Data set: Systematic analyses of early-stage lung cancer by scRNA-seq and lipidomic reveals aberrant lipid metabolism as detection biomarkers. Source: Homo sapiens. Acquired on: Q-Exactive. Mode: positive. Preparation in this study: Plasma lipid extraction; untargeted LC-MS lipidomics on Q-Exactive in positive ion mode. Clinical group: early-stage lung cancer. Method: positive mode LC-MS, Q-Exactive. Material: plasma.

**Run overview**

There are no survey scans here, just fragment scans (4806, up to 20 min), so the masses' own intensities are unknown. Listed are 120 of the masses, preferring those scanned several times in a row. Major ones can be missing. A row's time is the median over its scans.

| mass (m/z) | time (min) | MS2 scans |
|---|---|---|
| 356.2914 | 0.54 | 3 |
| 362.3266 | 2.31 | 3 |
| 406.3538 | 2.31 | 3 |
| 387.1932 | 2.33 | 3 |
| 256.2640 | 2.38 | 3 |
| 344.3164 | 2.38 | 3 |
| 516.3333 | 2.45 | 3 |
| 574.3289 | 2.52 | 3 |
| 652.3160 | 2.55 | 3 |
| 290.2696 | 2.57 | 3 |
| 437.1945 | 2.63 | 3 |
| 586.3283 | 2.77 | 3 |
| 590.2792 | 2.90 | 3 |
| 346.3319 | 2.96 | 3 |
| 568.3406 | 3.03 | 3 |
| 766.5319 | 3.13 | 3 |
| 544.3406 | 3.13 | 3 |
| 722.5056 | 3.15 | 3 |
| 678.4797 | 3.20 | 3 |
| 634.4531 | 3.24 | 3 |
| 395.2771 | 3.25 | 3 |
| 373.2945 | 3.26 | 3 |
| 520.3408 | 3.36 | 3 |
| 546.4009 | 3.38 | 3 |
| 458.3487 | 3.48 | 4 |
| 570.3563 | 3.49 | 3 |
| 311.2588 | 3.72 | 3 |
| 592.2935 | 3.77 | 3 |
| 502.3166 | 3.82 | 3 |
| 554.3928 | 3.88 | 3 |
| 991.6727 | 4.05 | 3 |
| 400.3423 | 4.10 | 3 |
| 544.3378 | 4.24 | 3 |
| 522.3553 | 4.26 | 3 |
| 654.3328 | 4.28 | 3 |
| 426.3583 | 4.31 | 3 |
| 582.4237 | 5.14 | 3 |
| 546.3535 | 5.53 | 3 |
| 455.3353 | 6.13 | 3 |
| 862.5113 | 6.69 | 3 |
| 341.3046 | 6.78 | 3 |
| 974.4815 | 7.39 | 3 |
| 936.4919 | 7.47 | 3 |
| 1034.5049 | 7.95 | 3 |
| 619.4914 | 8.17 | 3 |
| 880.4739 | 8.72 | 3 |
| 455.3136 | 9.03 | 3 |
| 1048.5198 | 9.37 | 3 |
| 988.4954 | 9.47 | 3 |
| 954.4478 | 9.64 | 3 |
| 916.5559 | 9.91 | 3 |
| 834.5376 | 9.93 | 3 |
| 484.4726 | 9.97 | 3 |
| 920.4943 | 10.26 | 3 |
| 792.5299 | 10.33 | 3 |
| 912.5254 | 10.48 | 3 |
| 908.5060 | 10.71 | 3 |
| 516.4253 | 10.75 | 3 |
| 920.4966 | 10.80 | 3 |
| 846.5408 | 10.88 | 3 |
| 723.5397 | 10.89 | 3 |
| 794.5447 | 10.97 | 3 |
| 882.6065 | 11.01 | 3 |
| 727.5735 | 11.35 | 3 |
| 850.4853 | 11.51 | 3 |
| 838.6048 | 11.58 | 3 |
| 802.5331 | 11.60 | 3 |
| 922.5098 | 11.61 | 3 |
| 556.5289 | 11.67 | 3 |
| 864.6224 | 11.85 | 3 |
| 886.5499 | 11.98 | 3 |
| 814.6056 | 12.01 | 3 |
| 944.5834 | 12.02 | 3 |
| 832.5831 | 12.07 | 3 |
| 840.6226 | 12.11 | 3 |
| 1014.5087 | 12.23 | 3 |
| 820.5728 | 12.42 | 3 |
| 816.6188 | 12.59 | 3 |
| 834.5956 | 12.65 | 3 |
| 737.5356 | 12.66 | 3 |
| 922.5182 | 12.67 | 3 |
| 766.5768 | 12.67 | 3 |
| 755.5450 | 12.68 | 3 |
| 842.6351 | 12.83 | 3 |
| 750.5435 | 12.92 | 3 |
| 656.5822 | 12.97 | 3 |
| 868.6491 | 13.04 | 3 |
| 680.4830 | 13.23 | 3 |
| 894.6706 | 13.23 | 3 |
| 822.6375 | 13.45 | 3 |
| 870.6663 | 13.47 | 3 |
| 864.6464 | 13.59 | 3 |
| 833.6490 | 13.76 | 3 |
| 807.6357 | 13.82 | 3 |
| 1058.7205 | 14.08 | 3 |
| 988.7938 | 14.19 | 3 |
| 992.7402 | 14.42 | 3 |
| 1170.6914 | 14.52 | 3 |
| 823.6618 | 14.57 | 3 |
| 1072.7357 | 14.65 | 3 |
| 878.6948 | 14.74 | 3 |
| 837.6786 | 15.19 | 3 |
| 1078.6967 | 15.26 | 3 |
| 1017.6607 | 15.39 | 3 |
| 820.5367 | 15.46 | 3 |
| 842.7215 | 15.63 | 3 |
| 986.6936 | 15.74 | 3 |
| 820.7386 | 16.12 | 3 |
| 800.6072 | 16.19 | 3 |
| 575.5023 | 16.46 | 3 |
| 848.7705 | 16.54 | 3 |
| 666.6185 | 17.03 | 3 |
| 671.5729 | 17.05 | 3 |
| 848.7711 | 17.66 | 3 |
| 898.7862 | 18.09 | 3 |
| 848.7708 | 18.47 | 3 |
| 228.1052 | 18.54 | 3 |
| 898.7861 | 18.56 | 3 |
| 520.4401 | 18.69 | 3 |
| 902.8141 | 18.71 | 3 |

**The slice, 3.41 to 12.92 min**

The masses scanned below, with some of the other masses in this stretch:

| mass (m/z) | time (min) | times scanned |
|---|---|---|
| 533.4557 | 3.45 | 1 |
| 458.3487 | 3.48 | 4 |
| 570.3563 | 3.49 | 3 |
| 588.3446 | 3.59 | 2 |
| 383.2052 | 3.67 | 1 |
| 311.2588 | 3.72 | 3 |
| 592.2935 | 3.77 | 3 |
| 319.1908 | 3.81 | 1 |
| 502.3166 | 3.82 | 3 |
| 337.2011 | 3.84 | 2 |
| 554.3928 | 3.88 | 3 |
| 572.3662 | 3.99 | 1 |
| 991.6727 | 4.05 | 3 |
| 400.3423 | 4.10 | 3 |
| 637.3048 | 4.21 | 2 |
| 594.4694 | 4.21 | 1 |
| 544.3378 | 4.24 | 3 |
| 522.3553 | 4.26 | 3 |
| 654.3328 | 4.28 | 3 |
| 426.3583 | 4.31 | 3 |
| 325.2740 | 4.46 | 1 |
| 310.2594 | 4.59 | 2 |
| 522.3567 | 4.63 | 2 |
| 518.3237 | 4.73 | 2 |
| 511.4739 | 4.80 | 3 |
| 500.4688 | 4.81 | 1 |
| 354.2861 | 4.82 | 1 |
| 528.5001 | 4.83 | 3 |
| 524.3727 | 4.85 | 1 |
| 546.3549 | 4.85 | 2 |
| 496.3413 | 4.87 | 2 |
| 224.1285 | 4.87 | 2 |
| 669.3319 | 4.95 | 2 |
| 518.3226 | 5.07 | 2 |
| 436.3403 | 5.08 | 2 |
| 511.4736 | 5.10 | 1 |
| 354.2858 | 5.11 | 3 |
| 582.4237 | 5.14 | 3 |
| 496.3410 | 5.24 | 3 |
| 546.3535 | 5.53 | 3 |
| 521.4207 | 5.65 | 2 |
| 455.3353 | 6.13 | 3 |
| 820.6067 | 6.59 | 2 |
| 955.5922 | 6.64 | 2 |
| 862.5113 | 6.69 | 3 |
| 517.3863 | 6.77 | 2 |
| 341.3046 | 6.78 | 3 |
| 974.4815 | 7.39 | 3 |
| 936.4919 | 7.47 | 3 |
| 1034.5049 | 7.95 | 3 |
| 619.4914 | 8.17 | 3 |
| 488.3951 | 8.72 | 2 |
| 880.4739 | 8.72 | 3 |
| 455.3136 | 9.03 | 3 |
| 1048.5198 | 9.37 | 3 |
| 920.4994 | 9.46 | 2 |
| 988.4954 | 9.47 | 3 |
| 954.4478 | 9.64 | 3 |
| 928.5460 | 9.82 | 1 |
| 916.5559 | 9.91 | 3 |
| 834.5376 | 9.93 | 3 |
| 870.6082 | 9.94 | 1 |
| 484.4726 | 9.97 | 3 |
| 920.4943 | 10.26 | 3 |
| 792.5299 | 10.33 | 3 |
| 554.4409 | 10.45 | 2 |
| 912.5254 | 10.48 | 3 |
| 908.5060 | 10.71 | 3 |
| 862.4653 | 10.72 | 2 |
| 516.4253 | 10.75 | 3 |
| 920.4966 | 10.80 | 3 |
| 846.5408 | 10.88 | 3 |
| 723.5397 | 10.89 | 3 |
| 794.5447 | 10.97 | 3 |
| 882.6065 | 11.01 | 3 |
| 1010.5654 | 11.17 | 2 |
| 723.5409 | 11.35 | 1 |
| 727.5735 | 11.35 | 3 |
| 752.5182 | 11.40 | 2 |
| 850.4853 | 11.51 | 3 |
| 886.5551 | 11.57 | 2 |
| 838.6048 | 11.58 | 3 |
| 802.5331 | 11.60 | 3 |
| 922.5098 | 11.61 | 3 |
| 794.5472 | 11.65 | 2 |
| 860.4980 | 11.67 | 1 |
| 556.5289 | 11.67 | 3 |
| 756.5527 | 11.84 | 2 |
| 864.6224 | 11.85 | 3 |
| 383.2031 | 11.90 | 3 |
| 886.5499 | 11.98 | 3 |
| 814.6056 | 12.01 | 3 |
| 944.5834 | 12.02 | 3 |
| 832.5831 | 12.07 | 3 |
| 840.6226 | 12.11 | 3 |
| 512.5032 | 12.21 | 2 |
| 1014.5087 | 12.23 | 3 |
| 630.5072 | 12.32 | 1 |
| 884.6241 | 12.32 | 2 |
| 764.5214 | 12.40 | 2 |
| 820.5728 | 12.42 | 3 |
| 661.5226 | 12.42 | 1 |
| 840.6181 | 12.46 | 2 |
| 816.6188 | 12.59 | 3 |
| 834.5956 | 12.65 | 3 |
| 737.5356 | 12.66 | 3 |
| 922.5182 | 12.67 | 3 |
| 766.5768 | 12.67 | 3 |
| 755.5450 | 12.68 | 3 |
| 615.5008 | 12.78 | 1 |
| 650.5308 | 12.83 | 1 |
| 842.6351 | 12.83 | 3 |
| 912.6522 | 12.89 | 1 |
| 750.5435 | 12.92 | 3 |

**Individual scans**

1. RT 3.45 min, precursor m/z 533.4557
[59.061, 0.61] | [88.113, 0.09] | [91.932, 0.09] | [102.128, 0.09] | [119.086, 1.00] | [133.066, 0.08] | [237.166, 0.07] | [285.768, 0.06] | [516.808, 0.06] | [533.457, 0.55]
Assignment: Likely formula C32H62O4 ([M+Na]+, ion C32H62NaO4+). (p = 0.91). Likely class: Fatty Acyls. Another ion of the same compound would help confirm this.
Fragment ions:
  533.457 precursor
  133.066 C9H9O+
  119.086 C9H11+

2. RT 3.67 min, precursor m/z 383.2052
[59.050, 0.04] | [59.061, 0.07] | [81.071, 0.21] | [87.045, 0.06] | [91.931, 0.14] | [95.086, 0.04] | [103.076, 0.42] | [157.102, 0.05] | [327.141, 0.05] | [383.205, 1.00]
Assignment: By mass alone: 157.102 C12H13+, 95.086 C7H11+, 87.045 C4H7O2+, 81.071 C6H9+, 59.061 C2H7N2+, 59.050 C3H7O+.

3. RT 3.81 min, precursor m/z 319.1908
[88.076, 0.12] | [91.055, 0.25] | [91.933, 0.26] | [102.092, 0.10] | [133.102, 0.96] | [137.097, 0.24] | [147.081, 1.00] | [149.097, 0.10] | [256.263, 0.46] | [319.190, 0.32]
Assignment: Ion formula C19H27O4+; adduct and structure open. Another ion of the same compound would help confirm this. (p = 0.93).
Fragment ions:
  319.190 precursor
  149.097 C10H13O+
  147.081 C10H11O+
  137.097 C9H13O+
  133.102 C10H13+
  91.055 C7H7+

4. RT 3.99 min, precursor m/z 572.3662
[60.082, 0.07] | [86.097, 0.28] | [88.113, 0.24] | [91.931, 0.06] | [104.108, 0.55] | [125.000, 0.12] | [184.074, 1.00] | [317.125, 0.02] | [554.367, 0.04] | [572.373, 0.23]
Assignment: Tentative: LPC 22:4 (C30H54NO7P, [M+H]+).
Fragment ions:
  572.373 precursor
  554.367 C30H53NO6P+ loss of H2O
  184.074 C5H15NO4P+
  125.000 C2H6O4P+
  104.108 C5H14NO+
  86.097 C5H12N+
  60.082 C3H10N+

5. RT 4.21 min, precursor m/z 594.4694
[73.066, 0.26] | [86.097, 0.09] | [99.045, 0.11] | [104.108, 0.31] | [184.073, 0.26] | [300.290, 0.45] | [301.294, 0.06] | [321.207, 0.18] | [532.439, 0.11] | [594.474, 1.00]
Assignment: By mass alone: 104.108 C5H14NO+, 86.097 C5H12N+. Often a marker: 104.108 (choline); isomers are possible.

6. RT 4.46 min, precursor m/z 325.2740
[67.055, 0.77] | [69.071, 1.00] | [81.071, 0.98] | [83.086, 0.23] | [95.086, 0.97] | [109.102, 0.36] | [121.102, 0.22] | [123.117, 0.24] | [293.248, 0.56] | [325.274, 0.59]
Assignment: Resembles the [M+H]+ spectrum of FA 18:2 (m/z 281.2475); the precursor differs by +C2H4O. That gives C20H36O3 ([M+H]+). The link is tentative.
Fragment ions:
  325.274 precursor
  123.117 C9H15+
  121.102 C9H13+
  109.102 C8H13+
  95.086 C7H11+
  83.086 C6H11+
  81.071 C6H9+
  69.071 C5H9+
  67.055 C5H7+

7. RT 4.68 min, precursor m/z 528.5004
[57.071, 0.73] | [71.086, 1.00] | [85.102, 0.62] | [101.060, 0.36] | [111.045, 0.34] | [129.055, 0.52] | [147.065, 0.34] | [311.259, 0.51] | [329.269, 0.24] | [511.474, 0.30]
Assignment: Likely formula C32H62O4 ([M+NH4]+, ion C32H66NO4+). (p = 0.99).
Fragment ions:
  511.474 C32H63O4+ loss of NH3
  329.269 C19H37O4+
  147.065 C6H11O4+
  129.055 C6H9O3+
  111.045 C6H7O2+
  101.060 C5H9O2+
  85.102 C6H13+
  71.086 C5H11+
  57.071 C4H9+
Chance of each structure for C32H62O4 [M+NH4]+:
  bis(11-methyldodecyl) hexanedioate, CC(C)CCCCCCCCCCOC(=O)CCCCC(=O)OCCCCCCCCCCC(C)C, p=0.23
  ditridecyl hexanedioate, CCCCCCCCCCCCCOC(=O)CCCCC(=O)OCCCCCCCCCCCCC, p=0.06
  bis(3-butylnonyl) hexanedioate, CCCCCCC(CCCC)CCOC(=O)CCCCC(=O)OCCC(CCCC)CCCCCC, p=0.05
  none of these, p=0.66

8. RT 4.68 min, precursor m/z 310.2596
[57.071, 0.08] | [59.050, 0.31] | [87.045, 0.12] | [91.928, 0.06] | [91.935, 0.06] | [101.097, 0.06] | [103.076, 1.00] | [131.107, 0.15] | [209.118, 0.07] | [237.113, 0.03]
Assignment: Likely formula C15H32O5 ([M+NH4]+, ion C15H36NO5+). (p = 0.96). Likely class: Organooxygen compounds.
Fragment ions:
  131.107 C7H15O2+
  103.076 C5H11O2+
  101.097 C6H13O+
  87.045 C4H7O2+
  59.050 C3H7O+
  57.071 C4H9+
Chance of each structure for C15H32O5 [M+NH4]+:
  CCCCOCCOCCOCOCCOCCCC (in silico), p=0.19
  none of these, p=0.81

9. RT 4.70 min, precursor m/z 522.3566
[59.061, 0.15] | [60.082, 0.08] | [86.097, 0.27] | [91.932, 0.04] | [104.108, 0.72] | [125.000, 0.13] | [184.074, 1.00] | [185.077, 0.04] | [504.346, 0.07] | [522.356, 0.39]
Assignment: Fragments are those of a lysophosphatidylcholine. Mass fits LPC 18:1, C26H52NO7P, as [M+H]+.
Fragment ions:
  522.356 precursor
  504.346 C26H51NO6P+ loss of H2O
  184.074 C5H15NO4P+
  125.000 C2H6O4P+
  104.108 C5H14NO+
  86.097 C5H12N+
  60.082 C3H10N+

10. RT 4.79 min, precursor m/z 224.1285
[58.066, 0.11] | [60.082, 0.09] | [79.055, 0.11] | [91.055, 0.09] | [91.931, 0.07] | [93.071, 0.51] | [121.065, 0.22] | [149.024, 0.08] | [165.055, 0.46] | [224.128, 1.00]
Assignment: Ion formula C12H18NO3+; adduct and structure open. (p = 1.00).
Fragment ions:
  224.128 precursor
  165.055 C9H9O3+ loss of C3H9N
  121.065 C8H9O+
  93.071 C7H9+
  91.055 C7H7+
  79.055 C6H7+
  60.082 C3H10N+
  58.066 C3H8N+
Chance of each structure for C12H18NO3 [M]+:
  tyrosine betaine, C[N+](C)(C)C(Cc1ccc(O)cc1)C(=O)O, p=0.10
  C[N+](C)(C)CC(OC(=O)O)c1ccccc1 (in silico), p=0.05
  none of these, p=0.85

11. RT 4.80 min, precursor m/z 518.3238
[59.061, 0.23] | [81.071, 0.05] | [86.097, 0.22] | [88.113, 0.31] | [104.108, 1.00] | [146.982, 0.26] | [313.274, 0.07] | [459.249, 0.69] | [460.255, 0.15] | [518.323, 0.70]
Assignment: Tentative: LPC 16:0 (C24H50NO7P, [M+Na]+).
Fragment ions:
  518.323 precursor
  459.249 C21H41NaO7P+ loss of C3H9N
  313.274 C19H37O3+
  146.982 C2H5NaO4P+
  104.108 C5H14NO+
  86.097 C5H12N+

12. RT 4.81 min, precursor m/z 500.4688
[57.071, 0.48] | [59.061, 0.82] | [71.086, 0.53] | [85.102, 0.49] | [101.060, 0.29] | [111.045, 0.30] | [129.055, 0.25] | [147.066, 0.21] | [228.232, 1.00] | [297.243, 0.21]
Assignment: Ion formula C30H62NO4+; adduct and structure open. (p = 0.98). Likely class: Fatty Acyls.
Fragment ions:
  228.232 C14H30NO+
  147.066 C6H11O4+
  129.055 C6H9O3+
  111.045 C6H7O2+
  101.060 C5H9O2+
  85.102 C6H13+
  71.086 C5H11+
  57.071 C4H9+

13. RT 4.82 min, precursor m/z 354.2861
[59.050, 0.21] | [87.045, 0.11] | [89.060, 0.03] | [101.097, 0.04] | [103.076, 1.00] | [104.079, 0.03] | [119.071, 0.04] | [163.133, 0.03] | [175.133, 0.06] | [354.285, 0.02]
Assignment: Likely formula C17H36O6 ([M+NH4]+, ion C17H40NO6+). (p = 0.95). Likely class: Organooxygen compounds.
Fragment ions:
  354.285 precursor
  175.133 C9H19O3+
  103.076 C5H11O2+
  87.045 C4H7O2+
  59.050 C3H7O+
Chance of each structure for C17H36O6 [M+NH4]+:
  CCCCOCCOCCOCOCCOCCOCCCC, p=0.42
  none of these, p=0.58

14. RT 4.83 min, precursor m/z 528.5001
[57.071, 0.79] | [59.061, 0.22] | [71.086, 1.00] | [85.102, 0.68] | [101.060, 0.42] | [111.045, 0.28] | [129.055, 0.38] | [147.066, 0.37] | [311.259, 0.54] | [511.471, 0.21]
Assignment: Likely formula C32H62O4 ([M+NH4]+, ion C32H66NO4+). (p = 0.99).
Fragment ions:
  511.471 C32H63O4+ loss of NH3
  147.066 C6H11O4+
  129.055 C6H9O3+
  111.045 C6H7O2+
  101.060 C5H9O2+
  85.102 C6H13+
  71.086 C5H11+
  57.071 C4H9+
Chance of each structure for C32H62O4 [M+NH4]+:
  bis(11-methyldodecyl) hexanedioate, CC(C)CCCCCCCCCCOC(=O)CCCCC(=O)OCCCCCCCCCCC(C)C, p=0.23
  ditridecyl hexanedioate, CCCCCCCCCCCCCOC(=O)CCCCC(=O)OCCCCCCCCCCCCC, p=0.06
  bis(3-butylnonyl) hexanedioate, CCCCCCC(CCCC)CCOC(=O)CCCCC(=O)OCCC(CCCC)CCCCCC, p=0.05
  none of these, p=0.66

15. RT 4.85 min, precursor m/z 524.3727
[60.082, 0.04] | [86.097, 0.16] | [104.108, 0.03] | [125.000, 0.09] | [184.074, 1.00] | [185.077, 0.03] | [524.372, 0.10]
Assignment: LPC 18:0, C26H54NO7P, [M+H]+; lysophosphatidylcholine by its class-specific fragments.
Fragment ions:
  524.372 precursor
  184.074 C5H15NO4P+
  125.000 C2H6O4P+
  86.097 C5H12N+

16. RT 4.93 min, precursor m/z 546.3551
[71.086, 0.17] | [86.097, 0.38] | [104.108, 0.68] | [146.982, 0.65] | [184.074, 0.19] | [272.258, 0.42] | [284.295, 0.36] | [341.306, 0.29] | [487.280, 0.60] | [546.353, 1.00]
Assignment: Level 3: C26H54NO7P | [M+Na]+ | LPC 18:0 or isomer.
Fragment ions:
  546.353 precursor
  487.280 C23H45NaO7P+ loss of C3H9N
  341.306 C21H41O3+
  146.982 C2H5NaO4P+
  104.108 C5H14NO+
  86.097 C5H12N+
  71.086 C5H11+

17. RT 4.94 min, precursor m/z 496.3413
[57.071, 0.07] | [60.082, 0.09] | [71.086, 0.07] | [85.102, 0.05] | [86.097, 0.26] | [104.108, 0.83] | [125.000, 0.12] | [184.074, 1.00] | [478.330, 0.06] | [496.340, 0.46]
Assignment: LPC 16:0, C24H50NO7P, [M+H]+; lysophosphatidylcholine by its class-specific fragments.
Fragment ions:
  496.340 precursor
  478.330 C24H49NO6P+ loss of H2O
  184.074 C5H15NO4P+
  125.000 C2H6O4P+
  104.108 C5H14NO+
  86.097 C5H12N+
  85.102 C6H13+
  71.086 C5H11+
  60.082 C3H10N+
  57.071 C4H9+

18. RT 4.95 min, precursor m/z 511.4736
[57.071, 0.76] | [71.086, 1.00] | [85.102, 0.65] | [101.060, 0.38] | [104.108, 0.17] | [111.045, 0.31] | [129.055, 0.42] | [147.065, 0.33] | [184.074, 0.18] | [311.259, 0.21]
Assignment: Ion formula C32H63O4+; adduct and structure open. (p = 0.99). Likely class: Fatty Acyls.
Fragment ions:
  311.259 C19H35O3+
  147.065 C6H11O4+
  129.055 C6H9O3+
  111.045 C6H7O2+
  101.060 C5H9O2+
  85.102 C6H13+
  71.086 C5H11+
  57.071 C4H9+

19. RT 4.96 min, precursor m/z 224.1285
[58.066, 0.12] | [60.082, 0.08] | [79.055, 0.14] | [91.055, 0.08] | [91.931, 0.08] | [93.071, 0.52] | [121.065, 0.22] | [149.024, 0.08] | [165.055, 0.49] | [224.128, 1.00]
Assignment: Ion formula C12H18NO3+; adduct and structure open. (p = 1.00).
Fragment ions:
  224.128 precursor
  165.055 C9H9O3+ loss of C3H9N
  121.065 C8H9O+
  93.071 C7H9+
  91.055 C7H7+
  79.055 C6H7+
  60.082 C3H10N+
  58.066 C3H8N+
Chance of each structure for C12H18NO3 [M]+:
  tyrosine betaine, C[N+](C)(C)C(Cc1ccc(O)cc1)C(=O)O, p=0.10
  C[N+](C)(C)CC(OC(=O)O)c1ccccc1 (in silico), p=0.05
  none of these, p=0.85

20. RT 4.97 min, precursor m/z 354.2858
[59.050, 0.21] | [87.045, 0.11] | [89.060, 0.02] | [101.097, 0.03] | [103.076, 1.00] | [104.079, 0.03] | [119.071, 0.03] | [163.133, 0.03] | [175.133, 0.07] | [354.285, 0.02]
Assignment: Likely formula C17H36O6 ([M+NH4]+, ion C17H40NO6+). (p = 0.95). Likely class: Organooxygen compounds.
Fragment ions:
  354.285 precursor
  175.133 C9H19O3+
  103.076 C5H11O2+
  87.045 C4H7O2+
  59.050 C3H7O+
Chance of each structure for C17H36O6 [M+NH4]+:
  CCCCOCCOCCOCOCCOCCOCCCC, p=0.42
  none of these, p=0.58

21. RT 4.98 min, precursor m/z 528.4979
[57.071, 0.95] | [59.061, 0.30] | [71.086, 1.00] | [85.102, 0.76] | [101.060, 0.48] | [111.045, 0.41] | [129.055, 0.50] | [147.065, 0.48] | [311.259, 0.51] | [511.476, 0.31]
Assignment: Likely formula C32H62O4 ([M+NH4]+, ion C32H66NO4+). (p = 0.99). Likely class: Fatty Acyls.
Fragment ions:
  511.476 C32H63O4+ loss of NH3
  147.065 C6H11O4+
  129.055 C6H9O3+
  111.045 C6H7O2+
  101.060 C5H9O2+
  85.102 C6H13+
  71.086 C5H11+
  57.071 C4H9+
Chance of each structure for C32H62O4 [M+NH4]+:
  bis(11-methyldodecyl) hexanedioate, CC(C)CCCCCCCCCCOC(=O)CCCCC(=O)OCCCCCCCCCCC(C)C, p=0.23
  ditridecyl hexanedioate, CCCCCCCCCCCCCOC(=O)CCCCC(=O)OCCCCCCCCCCCCC, p=0.06
  bis(3-butylnonyl) hexanedioate, CCCCCCC(CCCC)CCOC(=O)CCCCC(=O)OCCC(CCCC)CCCCCC, p=0.05
  none of these, p=0.66

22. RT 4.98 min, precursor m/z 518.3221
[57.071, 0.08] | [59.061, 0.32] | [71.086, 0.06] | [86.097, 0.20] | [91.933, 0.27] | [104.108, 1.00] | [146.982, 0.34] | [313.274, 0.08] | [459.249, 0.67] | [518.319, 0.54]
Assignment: [M+Na]+ of C24H50NO7P. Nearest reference: LPC 16:0; the fit is partial.
Fragment ions:
  518.319 precursor
  459.249 C21H41NaO7P+ loss of C3H9N
  313.274 C19H37O3+
  146.982 C2H5NaO4P+
  104.108 C5H14NO+
  86.097 C5H12N+
  71.086 C5H11+
  57.071 C4H9+

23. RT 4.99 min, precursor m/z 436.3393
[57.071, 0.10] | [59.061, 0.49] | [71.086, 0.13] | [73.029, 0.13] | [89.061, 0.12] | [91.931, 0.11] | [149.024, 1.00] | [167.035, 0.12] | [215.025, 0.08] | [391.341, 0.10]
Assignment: Ion formula C26H46NO4+; adduct and structure open. (p = 0.98). Likely class: Benzene and substituted derivatives.
Fragment ions:
  167.035 C8H7O4+
  149.024 C8H5O3+
  73.029 C3H5O2+
  71.086 C5H11+
  57.071 C4H9+

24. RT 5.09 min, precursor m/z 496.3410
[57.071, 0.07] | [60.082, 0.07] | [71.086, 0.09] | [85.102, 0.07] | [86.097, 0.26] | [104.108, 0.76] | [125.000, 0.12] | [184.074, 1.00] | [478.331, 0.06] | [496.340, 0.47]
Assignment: Fragments are those of a lysophosphatidylcholine. Mass fits LPC 16:0, C24H50NO7P, as [M+H]+.
Fragment ions:
  496.340 precursor
  478.331 C24H49NO6P+ loss of H2O
  184.074 C5H15NO4P+
  125.000 C2H6O4P+
  104.108 C5H14NO+
  86.097 C5H12N+
  85.102 C6H13+
  71.086 C5H11+
  60.082 C3H10N+
  57.071 C4H9+

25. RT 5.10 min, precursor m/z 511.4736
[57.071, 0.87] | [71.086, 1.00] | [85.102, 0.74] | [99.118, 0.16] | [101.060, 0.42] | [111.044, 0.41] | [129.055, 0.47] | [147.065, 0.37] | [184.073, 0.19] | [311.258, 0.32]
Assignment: Ion formula C32H63O4+; adduct and structure open. (p = 0.99).
Fragment ions:
  311.258 C19H35O3+
  147.065 C6H11O4+
  129.055 C6H9O3+
  111.044 C6H7O2+
  101.060 C5H9O2+
  99.118 C7H15+
  85.102 C6H13+
  71.086 C5H11+
  57.071 C4H9+

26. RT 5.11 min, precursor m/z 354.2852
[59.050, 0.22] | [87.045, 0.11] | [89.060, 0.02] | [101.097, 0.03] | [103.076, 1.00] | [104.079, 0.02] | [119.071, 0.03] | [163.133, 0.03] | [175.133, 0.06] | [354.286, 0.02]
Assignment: Likely formula C17H36O6 ([M+NH4]+, ion C17H40NO6+). (p = 0.95). Likely class: Organooxygen compounds.
Fragment ions:
  354.286 precursor
  175.133 C9H19O3+
  103.076 C5H11O2+
  87.045 C4H7O2+
  59.050 C3H7O+
Chance of each structure for C17H36O6 [M+NH4]+:
  CCCCOCCOCCOCOCCOCCOCCCC, p=0.42
  none of these, p=0.58

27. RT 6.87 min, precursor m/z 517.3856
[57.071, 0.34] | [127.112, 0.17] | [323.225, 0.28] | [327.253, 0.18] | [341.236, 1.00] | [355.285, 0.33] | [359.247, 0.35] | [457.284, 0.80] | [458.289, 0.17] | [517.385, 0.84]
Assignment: By mass alone: 57.071 C4H9+.

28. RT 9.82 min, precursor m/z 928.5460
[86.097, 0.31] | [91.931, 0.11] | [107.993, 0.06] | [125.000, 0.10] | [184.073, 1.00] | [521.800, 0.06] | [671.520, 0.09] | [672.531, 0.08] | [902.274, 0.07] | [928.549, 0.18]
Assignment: By mass alone: 86.097 C5H12N+.

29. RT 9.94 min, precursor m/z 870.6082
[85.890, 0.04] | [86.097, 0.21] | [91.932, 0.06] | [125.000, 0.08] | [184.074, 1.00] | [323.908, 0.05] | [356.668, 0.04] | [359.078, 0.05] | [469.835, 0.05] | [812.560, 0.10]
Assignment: Tentative composition C51H85NO8P+.
Fragment ions:
  812.560 C48H79NO7P+ loss of C3H6O
  184.074 C5H15NO4P+
  125.000 C2H6O4P+
  86.097 C5H12N+

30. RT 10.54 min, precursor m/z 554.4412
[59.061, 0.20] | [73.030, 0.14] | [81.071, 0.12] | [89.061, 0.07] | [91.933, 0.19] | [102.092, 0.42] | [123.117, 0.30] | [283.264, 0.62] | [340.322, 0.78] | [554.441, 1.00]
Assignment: Ion formula C32H60NO6+; adduct and structure open. (p = 0.94). Likely class: Fatty Acyls. A better scan would help confirm this.
Fragment ions:
  554.441 precursor
  340.322 C21H42NO2+
  283.264 C18H35O2+
  123.117 C9H15+
  102.092 C5H12NO+
  81.071 C6H9+
  73.030 C3H5O2+

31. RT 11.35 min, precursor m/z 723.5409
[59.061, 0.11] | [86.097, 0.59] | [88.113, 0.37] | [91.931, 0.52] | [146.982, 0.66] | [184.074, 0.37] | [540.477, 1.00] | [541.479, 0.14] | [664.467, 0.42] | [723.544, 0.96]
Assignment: Likely formula C39H77N2O6P ([M+Na]+, ion C39H77N2NaO6P+). (p = 0.96). Likely class: Sphingolipids.
Fragment ions:
  723.544 precursor
  664.467 C36H68NNaO6P+ loss of C3H9N
  88.113 C5H14N+
  86.097 C5H12N+
  59.061 C2H7N2+

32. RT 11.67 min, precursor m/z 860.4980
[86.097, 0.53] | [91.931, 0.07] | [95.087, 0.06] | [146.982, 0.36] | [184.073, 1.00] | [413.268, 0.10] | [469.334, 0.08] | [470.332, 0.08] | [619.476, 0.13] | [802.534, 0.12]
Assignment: By mass alone: 95.087 C7H11+, 86.097 C5H12N+.

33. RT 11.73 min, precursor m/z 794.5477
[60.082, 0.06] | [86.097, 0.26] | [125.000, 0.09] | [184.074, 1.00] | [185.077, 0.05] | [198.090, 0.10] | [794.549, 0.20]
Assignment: By mass alone: 86.097 C5H12N+, 60.082 C3H10N+.

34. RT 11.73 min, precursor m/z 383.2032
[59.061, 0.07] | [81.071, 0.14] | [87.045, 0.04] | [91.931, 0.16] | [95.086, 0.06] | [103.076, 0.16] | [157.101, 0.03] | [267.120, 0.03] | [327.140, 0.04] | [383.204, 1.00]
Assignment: Tentative composition C18H32NaO7+. A better scan would help confirm this. (p = 0.80).
Fragment ions:
  383.204 precursor
  267.120 C12H20NaO5+
  157.101 C12H13+
  103.076 C5H11O2+
  95.086 C7H11+
  87.045 C4H7O2+
  81.071 C6H9+

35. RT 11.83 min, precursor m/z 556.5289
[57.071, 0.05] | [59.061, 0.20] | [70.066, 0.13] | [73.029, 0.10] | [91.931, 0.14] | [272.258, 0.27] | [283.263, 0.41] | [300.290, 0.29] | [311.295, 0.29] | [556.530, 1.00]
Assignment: Tentative composition C34H70NO4+. A better scan would help confirm this. (p = 0.86).
Fragment ions:
  556.530 precursor
  311.295 C20H39O2+
  300.290 C18H38NO2+
  283.263 C18H35O2+
  272.258 C16H34NO2+
  73.029 C3H5O2+
  70.066 C4H8N+
  57.071 C4H9+

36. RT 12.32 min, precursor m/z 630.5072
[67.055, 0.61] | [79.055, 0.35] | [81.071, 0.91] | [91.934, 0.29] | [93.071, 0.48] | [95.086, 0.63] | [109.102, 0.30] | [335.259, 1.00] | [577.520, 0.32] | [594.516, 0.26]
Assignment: Ion formula C39H68NO5+; adduct and structure open. (p = 1.00). Likely class: Glycerolipids.
Fragment ions:
  335.259 C21H35O3+
  109.102 C8H13+
  95.086 C7H11+
  93.071 C7H9+
  81.071 C6H9+
  79.055 C6H7+
  67.055 C5H7+

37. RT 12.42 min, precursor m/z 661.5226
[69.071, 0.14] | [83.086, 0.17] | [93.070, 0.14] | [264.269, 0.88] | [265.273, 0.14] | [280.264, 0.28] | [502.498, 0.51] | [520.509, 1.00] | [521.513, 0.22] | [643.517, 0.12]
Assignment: Level 3: C36H73N2O6P | [M+H]+ | PE-Cer 34:1;O2 or isomer. Compound class: ceramide phosphoethanolamine.
Fragment ions:
  520.509 C34H66NO2+
  502.498 C34H64NO+
  280.264 C18H34NO+
  264.269 C18H34N+
  93.070 C7H9+

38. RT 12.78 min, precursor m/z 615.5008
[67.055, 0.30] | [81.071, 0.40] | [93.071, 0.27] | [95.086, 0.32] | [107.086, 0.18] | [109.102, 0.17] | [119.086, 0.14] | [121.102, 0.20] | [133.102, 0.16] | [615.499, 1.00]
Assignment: Ion formula C39H67O5+; adduct and structure open. (p = 0.99). Likely class: Glycerolipids.
Fragment ions:
  615.499 precursor
  133.102 C10H13+
  121.102 C9H13+
  119.086 C9H11+
  109.102 C8H13+
  107.086 C8H11+
  95.086 C7H11+
  93.071 C7H9+
  81.071 C6H9+
  67.055 C5H7+

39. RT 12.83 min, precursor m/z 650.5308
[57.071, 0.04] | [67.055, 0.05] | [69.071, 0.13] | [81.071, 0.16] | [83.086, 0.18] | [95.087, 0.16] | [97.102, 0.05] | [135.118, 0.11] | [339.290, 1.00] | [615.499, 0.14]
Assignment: Ion formula C37H73NNaO6+; adduct and structure open. Another ion of the same compound would help confirm this. (p = 0.97).
Fragment ions:
  135.118 C10H15+
  97.102 C7H13+
  95.087 C7H11+
  83.086 C6H11+
  81.071 C6H9+
  69.071 C5H9+
  67.055 C5H7+
  57.071 C4H9+

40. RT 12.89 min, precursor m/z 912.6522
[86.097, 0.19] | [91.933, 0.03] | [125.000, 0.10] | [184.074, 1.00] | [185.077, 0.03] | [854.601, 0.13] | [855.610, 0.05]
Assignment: Level 3: PC 46:9 | C54H90NO8P | [M+H]+.
Fragment ions:
  184.074 C5H15NO4P+
  125.000 C2H6O4P+
  86.097 C5H12N+

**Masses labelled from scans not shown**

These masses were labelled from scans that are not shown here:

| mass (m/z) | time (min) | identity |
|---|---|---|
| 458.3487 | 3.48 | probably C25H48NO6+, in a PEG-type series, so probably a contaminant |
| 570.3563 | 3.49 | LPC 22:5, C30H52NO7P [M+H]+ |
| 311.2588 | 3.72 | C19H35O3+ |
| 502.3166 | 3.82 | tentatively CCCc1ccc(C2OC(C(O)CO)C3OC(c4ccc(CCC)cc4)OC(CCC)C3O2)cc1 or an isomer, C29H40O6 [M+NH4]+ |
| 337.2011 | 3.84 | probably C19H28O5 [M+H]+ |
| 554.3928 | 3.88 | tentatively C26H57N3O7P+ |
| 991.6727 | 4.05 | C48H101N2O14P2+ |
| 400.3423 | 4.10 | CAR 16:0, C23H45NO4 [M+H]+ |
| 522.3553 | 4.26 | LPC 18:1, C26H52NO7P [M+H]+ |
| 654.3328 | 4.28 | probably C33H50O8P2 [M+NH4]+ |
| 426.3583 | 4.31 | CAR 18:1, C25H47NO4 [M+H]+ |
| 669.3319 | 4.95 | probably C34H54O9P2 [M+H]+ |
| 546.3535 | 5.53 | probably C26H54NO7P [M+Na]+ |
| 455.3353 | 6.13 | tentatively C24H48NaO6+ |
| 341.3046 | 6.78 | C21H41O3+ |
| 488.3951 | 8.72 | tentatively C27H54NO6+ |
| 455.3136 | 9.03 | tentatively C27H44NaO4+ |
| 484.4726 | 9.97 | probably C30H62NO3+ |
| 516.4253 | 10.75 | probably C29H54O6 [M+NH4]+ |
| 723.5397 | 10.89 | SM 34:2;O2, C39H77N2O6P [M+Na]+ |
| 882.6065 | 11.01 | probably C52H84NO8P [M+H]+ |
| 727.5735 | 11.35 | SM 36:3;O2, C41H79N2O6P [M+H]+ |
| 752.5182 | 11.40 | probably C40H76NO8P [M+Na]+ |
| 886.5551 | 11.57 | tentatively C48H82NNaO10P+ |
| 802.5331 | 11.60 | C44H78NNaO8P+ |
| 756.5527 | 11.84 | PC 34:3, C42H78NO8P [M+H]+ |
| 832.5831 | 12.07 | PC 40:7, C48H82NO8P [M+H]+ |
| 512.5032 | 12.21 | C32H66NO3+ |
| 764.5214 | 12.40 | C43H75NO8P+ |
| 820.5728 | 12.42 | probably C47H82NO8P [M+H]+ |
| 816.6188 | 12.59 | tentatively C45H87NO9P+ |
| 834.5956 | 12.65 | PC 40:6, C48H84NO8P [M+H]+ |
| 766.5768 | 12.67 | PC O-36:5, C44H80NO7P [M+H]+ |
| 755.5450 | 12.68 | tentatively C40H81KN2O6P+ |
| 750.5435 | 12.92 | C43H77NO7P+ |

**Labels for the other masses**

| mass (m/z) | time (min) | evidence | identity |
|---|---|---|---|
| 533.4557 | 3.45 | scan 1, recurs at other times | probably C32H62O4 [M+Na]+ (perhaps background, or a peak's tail) |
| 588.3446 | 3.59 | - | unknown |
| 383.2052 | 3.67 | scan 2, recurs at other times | unknown (perhaps background, or a peak's tail) |
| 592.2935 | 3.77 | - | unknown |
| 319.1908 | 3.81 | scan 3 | probably C19H27O4+ |
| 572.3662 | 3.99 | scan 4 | tentatively LPC 22:4 or an isomer, C30H54NO7P [M+H]+ |
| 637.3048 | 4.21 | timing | probably [M+H]+ of the molecule that gives 654.3328 (C33H50O8P2) |
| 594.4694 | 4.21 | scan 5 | unknown |
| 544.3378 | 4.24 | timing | probably [M+Na]+ of the molecule that gives 522.3553 (LPC 18:1) |
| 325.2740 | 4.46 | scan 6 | probably C20H36O3 [M+H]+ |
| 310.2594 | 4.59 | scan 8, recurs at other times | probably C15H32O5 [M+NH4]+ (perhaps background, or a peak's tail) |
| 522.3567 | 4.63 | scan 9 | LPC 18:1, C26H52NO7P [M+H]+ |
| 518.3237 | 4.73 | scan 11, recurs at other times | tentatively LPC 16:0 or an isomer, C24H50NO7P [M+Na]+ (perhaps background, or a peak's tail) |
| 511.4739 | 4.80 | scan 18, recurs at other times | C32H63O4+ (perhaps background, or a peak's tail) |
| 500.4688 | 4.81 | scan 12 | C30H62NO4+ |
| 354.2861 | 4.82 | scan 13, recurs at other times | probably C17H36O6 [M+NH4]+ (perhaps background, or a peak's tail) |
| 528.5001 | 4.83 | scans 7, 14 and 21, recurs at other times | probably C32H62O4 [M+NH4]+ (perhaps background, or a peak's tail) |
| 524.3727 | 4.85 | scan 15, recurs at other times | LPC 18:0, C26H54NO7P [M+H]+ (perhaps background, or a peak's tail) |
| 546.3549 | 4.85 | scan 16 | tentatively LPC 18:0 or an isomer, C26H54NO7P [M+Na]+ |
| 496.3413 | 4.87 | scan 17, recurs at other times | LPC 16:0, C24H50NO7P [M+H]+ (perhaps background, or a peak's tail) |
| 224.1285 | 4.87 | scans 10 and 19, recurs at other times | C12H18NO3+ (perhaps background, or a peak's tail) |
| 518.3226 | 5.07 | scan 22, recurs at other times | tentatively LPC 16:0 or an isomer, C24H50NO7P [M+Na]+ (perhaps background, or a peak's tail) |
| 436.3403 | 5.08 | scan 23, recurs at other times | C26H46NO4+ (perhaps background, or a peak's tail) |
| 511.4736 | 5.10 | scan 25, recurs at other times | C32H63O4+ (perhaps background, or a peak's tail) |
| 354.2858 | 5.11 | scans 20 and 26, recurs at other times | probably C17H36O6 [M+NH4]+ (perhaps background, or a peak's tail) |
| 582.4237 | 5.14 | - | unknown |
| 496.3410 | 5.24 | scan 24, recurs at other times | LPC 16:0, C24H50NO7P [M+H]+ (perhaps background, or a peak's tail) |
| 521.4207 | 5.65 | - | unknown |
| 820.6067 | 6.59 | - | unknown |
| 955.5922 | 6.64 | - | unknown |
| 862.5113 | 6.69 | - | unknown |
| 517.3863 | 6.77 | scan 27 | unknown |
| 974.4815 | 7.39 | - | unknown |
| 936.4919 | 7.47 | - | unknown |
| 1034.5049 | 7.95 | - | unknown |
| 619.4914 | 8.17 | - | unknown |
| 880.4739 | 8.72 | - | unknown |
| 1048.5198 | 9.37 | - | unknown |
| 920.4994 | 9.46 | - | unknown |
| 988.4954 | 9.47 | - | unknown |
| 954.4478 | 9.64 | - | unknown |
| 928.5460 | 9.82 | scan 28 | unknown |
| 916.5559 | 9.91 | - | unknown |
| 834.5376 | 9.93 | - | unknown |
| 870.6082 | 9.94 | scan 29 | tentatively C51H85NO8P+ |
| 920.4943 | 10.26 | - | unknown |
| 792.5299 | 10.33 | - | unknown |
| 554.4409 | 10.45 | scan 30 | probably C32H60NO6+ |
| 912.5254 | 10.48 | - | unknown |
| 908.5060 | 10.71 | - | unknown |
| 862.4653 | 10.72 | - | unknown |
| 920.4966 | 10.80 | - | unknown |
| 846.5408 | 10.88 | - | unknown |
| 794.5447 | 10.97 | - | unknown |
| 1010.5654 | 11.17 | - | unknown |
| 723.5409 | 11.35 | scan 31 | probably C39H77N2O6P [M+Na]+ |
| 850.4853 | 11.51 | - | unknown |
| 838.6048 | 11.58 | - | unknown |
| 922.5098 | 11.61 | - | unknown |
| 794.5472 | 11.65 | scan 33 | unknown |
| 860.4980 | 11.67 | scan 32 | unknown |
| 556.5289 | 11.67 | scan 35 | tentatively C34H70NO4+ |
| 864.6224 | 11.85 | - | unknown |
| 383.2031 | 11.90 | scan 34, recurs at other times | tentatively C18H32NaO7+ (perhaps background, or a peak's tail) |
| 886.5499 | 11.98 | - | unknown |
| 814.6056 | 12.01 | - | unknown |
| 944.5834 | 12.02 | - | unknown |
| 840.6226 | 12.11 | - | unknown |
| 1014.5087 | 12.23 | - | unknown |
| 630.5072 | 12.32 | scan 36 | C39H68NO5+ |
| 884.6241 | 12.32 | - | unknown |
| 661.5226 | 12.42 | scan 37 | tentatively PE-Cer 34:1;O2 or an isomer, C36H73N2O6P [M+H]+ |
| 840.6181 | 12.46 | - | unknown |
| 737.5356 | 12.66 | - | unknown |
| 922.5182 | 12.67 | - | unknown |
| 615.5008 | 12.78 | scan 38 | C39H67O5+ |
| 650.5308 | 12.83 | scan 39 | probably C37H73NNaO6+ |
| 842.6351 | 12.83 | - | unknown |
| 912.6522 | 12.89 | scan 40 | PC 46:9, C54H90NO8P [M+H]+ |

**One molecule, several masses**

- At 4.26 min, 2 masses probably come from one molecule, LPC 18:1 (C26H52NO7P): 522.3553 [M+H]+ and 544.3378 [M+Na]+.
- At 4.28 min, 2 masses probably come from one molecule, C33H50O8P2: 654.3328 [M+NH4]+ and 637.3048 [M+H]+.